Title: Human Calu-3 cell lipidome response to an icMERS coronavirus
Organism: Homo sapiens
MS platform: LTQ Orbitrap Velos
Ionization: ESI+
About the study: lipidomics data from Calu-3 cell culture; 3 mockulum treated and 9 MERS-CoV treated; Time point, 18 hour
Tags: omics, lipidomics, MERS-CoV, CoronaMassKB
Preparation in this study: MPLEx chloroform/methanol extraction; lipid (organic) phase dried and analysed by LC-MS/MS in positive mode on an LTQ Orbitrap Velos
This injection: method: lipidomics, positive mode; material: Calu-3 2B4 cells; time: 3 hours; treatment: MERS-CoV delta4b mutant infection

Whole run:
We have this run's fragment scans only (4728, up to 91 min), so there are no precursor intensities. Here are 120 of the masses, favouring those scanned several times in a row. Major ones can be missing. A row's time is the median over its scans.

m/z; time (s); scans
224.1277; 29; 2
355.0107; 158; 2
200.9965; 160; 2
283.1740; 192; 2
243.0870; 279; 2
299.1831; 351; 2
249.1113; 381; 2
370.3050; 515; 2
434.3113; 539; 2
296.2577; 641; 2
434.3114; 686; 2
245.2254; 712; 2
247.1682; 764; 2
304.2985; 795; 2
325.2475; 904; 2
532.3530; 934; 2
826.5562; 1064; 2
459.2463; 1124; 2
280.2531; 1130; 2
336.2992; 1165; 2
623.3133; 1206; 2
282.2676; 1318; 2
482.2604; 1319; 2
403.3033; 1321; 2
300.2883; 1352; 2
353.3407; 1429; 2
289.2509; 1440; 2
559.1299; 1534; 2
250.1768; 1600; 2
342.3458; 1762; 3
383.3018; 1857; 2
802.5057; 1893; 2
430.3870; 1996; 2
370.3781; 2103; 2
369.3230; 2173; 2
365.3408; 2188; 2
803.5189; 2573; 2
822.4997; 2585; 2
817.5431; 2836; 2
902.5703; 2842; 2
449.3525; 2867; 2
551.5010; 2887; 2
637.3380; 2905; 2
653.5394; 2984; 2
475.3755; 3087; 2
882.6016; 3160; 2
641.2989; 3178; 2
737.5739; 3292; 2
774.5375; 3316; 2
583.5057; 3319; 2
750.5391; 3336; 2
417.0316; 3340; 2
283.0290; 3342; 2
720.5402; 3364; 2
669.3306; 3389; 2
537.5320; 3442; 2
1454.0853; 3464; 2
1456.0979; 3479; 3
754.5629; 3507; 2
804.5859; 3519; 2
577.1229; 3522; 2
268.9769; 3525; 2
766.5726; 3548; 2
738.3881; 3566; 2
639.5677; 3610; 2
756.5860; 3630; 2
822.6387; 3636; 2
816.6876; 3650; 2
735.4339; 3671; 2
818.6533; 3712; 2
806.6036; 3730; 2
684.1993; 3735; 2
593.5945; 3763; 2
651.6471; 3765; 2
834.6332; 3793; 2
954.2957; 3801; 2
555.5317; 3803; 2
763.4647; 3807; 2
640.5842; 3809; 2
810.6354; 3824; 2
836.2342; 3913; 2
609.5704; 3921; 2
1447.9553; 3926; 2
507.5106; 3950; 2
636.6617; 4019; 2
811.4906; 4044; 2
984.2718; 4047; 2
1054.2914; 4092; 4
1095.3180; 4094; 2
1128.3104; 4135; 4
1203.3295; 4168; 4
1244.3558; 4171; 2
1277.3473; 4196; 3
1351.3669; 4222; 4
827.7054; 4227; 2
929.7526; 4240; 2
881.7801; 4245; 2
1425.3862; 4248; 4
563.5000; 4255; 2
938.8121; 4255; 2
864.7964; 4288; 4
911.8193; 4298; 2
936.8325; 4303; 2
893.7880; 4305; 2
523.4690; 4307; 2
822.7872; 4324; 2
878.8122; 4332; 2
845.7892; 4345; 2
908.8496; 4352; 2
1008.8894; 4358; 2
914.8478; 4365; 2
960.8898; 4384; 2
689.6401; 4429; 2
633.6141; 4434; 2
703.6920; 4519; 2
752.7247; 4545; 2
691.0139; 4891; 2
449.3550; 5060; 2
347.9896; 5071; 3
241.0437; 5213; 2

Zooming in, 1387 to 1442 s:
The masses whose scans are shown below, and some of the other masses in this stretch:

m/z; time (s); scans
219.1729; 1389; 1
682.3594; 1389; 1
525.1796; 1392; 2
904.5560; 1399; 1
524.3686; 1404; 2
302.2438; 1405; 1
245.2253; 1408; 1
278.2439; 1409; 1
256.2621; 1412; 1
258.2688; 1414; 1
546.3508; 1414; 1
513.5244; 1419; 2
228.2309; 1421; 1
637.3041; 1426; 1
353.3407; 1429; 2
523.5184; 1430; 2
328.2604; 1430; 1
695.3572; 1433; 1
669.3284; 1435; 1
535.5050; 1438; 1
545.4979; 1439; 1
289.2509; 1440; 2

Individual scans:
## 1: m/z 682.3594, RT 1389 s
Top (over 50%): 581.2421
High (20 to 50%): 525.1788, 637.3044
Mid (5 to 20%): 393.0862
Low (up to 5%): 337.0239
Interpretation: Mass differences fit C2H7N to 637.3044. Ranked ion formulas (unconfirmed): C35H56NO10S+, score 0.58; C31H56NO15+, score 0.19. Under C35H56NO10S+: fragment formulas: 637.3044 C33H49O10S+, 581.2421 C29H41O10S+, 525.1788 C25H33O10S+, 393.0862 C15H21O10S+. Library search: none.

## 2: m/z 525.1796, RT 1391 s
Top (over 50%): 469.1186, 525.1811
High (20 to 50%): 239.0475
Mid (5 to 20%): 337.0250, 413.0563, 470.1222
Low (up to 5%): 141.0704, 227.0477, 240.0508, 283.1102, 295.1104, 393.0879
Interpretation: Likely formula C25H34O8P2 ([M+H]+, ion C25H35O8P2+). Estimated probability 0.75.
Peak formulas, by exact mass:
141.0704: C11H9+
239.0475: C11H12O4P+
393.0879: C22H18O5P+
413.0563: C17H19O8P2+
469.1186: C21H27O8P2+
525.1811: C25H35O8P2+ precursor
Possible structures for C25H34O8P2 [M+H]+ (probability):
CC(C)(C)c1ccc(OP2(=O)OCC3(CO2)COP(=O)(Oc2ccc(C(C)(C)C)cc2)OC3)cc1 (in silico) (0.12)
CC(C)(C)c1ccccc1OP1(=O)OCC2(CO1)COP(=O)(Oc1ccccc1C(C)(C)C)OC2 (in silico) (0.05)
none of these (0.83)

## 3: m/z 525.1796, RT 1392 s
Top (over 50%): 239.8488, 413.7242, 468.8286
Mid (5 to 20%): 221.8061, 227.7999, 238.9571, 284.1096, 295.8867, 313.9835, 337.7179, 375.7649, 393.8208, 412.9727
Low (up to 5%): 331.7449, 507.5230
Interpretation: Ion formula probably C25H35O8P2+. A better scan would help confirm this.

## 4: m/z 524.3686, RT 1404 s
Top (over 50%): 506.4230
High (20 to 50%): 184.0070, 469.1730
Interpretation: Ion formula probably C26H55NO7P+. A better scan would help confirm this. Some main peaks are unassigned, so the spectrum may be mixed.

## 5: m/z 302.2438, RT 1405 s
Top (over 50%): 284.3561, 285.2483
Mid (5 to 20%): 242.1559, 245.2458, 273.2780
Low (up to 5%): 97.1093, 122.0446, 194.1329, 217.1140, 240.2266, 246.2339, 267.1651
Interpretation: Ion formula C18H33NNaO+; adduct and structure open. This ion alone may not settle the call. Some main peaks are unassigned, so the spectrum may be mixed.

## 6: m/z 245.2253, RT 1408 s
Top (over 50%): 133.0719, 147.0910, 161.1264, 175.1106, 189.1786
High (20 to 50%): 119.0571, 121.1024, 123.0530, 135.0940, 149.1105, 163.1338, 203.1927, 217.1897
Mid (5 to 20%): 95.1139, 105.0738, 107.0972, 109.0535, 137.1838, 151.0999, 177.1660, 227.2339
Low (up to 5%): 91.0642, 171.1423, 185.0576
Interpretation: Ion formula C18H29+; adduct and structure open. A better scan would help confirm this. Some main peaks are unassigned, so the spectrum may be mixed.

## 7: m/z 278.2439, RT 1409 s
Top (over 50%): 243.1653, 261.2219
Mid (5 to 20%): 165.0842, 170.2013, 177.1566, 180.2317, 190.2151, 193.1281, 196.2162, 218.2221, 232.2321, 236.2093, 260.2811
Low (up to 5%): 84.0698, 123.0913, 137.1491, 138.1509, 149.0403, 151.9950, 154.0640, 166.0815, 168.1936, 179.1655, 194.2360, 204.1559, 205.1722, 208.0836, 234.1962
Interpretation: Ion formula probably C16H33NNaO+. This ion alone may not settle the call. Some main peaks are unassigned, so the spectrum may be mixed.

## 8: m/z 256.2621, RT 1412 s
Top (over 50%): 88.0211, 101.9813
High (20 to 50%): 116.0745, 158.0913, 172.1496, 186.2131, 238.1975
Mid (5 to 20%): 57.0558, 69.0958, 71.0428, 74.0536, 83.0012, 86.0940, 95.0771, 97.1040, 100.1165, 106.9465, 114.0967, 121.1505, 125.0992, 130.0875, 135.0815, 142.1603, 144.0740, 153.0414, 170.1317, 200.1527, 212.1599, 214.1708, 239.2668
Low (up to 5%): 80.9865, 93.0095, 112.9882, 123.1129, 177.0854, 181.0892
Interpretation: Ion formula probably C16H34NO+. Some main peaks are unassigned, so the spectrum may be mixed.

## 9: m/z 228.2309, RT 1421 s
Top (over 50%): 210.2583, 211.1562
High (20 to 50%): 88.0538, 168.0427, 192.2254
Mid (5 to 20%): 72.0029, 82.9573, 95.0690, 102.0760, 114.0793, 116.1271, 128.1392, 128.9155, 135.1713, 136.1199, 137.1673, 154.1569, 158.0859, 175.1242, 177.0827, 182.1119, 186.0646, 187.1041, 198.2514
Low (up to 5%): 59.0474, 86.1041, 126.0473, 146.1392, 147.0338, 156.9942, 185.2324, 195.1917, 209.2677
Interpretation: Ion formula probably C14H30NO+. A better scan would help confirm this. Some main peaks are unassigned, so the spectrum may be mixed.

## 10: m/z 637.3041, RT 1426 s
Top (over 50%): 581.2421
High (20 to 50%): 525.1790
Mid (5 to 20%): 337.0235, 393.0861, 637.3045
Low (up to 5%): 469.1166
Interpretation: Mass differences fit C4H8 to 581.2421. Ranked ion formulas (unconfirmed): C29H49O15+, score 0.87. The first would be C29H48O15 as [M+H]+. Under C29H49O15+: assigned ions: 581.2421 C25H41O15+, 525.1790 C21H33O15+, 469.1166 C17H25O15+, 393.0861 C11H21O15+. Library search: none.

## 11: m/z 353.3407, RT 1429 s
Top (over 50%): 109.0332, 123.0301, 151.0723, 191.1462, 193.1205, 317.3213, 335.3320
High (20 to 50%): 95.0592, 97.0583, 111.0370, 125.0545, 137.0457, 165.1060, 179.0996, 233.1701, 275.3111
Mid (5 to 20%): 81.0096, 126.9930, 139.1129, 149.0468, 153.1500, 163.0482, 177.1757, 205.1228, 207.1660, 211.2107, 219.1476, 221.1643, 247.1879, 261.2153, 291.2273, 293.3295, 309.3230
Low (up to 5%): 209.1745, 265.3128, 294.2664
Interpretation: Ion formula C23H45O2+; adduct and structure open. A better scan would help confirm this. Some main peaks are unassigned, so the spectrum may be mixed.

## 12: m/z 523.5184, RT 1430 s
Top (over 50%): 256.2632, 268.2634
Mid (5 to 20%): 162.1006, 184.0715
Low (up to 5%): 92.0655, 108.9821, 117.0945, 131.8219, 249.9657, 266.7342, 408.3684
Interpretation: Likely formula C33H66N2O2 ([M+H]+, ion C33H67N2O2+). Estimated probability 0.83. Class: Fatty Acyls.
Peak formulas, by exact mass:
256.2632: C16H34NO+
268.2634: C17H34NO+
Possible structures for C33H66N2O2 [M+H]+ (probability):
N-[(hexadecanoylamino)methyl]hexadecanamide, CCCCCCCCCCCCCCCC(=O)NCNC(=O)CCCCCCCCCCCCCCC (0.48)
none of these (0.52)

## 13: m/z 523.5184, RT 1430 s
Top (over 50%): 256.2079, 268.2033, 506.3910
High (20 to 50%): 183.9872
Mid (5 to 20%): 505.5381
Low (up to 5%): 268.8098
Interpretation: Ion formula probably C33H67N2O2+. A better scan would help confirm this. Some main peaks are unassigned, so the spectrum may be mixed.

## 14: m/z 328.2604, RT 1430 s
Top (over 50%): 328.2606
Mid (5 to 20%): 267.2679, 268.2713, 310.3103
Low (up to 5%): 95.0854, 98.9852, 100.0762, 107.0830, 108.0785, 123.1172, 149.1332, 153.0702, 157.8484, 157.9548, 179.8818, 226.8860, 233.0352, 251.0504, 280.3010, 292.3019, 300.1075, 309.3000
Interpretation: Ion formula C20H35NNaO+; adduct and structure open. This ion alone may not settle the call.

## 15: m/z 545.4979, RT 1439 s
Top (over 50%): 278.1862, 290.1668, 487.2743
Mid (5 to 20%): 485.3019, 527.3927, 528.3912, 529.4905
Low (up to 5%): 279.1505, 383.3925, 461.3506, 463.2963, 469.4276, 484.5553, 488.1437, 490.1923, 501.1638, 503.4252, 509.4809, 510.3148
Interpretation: Ion formula probably C33H66N2NaO2+. This ion alone may not settle the call.

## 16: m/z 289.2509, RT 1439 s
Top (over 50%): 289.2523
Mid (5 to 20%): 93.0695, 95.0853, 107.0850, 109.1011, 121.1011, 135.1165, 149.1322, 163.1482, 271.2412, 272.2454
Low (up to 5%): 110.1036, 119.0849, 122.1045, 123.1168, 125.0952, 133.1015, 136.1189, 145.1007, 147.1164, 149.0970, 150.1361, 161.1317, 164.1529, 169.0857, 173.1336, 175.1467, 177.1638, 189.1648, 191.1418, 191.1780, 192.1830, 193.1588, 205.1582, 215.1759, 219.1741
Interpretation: Ion formula C20H33O+; adduct and structure open. Estimated probability 0.93.
Peak formulas, by exact mass:
93.0695: C7H9+
95.0853: C7H11+
107.0850: C8H11+
109.1011: C8H13+
119.0849: C9H11+
121.1011: C9H13+
123.1168: C9H15+
125.0952: C8H13O+
133.1015: C10H13+
135.1165: C10H15+
145.1007: C11H13+
147.1164: C11H15+
149.1322: C11H17+
161.1317: C12H17+
163.1482: C12H19+
177.1638: C13H21+
193.1588: C13H21O+
205.1582: C14H21O+
219.1741: C15H23O+
271.2412: C20H31+
289.2523: C20H33O+ precursor

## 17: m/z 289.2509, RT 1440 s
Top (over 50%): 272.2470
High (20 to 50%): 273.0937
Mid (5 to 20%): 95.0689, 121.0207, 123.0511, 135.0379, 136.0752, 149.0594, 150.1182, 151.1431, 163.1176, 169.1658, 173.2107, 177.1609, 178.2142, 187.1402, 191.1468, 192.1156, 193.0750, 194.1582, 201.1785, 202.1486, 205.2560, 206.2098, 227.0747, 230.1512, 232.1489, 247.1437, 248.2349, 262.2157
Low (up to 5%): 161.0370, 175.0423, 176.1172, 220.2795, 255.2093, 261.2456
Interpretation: Ion formula C20H33O+; adduct and structure open. A better scan would help confirm this. Some main peaks are unassigned, so the spectrum may be mixed.

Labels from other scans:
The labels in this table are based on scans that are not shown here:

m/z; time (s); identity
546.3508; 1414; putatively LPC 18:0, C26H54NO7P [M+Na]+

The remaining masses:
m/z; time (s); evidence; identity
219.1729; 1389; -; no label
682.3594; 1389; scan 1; no label
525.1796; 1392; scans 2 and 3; probably C25H34O8P2 [M+H]+
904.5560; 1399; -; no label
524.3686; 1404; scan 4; tentatively C26H55NO7P+ (the spectrum may be mixed)
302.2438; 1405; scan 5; probably C18H33NNaO+ (the spectrum may be mixed)
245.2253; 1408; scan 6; probably C18H29+ (the spectrum may be mixed)
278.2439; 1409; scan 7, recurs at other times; tentatively C16H33NNaO+ (the spectrum may be mixed) (perhaps background, or a peak's tail)
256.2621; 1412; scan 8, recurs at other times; tentatively C16H34NO+ (the spectrum may be mixed) (perhaps background, or a peak's tail)
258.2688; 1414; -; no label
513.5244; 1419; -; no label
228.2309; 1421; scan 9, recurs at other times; tentatively C14H30NO+ (the spectrum may be mixed) (perhaps background, or a peak's tail)
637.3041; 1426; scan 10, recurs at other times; no label (perhaps background, or a peak's tail)
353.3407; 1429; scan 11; probably C23H45O2+ (the spectrum may be mixed)
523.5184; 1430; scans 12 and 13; probably C33H66N2O2 [M+H]+
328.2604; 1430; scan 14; probably C20H35NNaO+
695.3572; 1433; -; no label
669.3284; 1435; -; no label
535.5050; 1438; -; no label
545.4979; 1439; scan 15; tentatively C33H66N2NaO2+
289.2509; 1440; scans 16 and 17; C20H33O+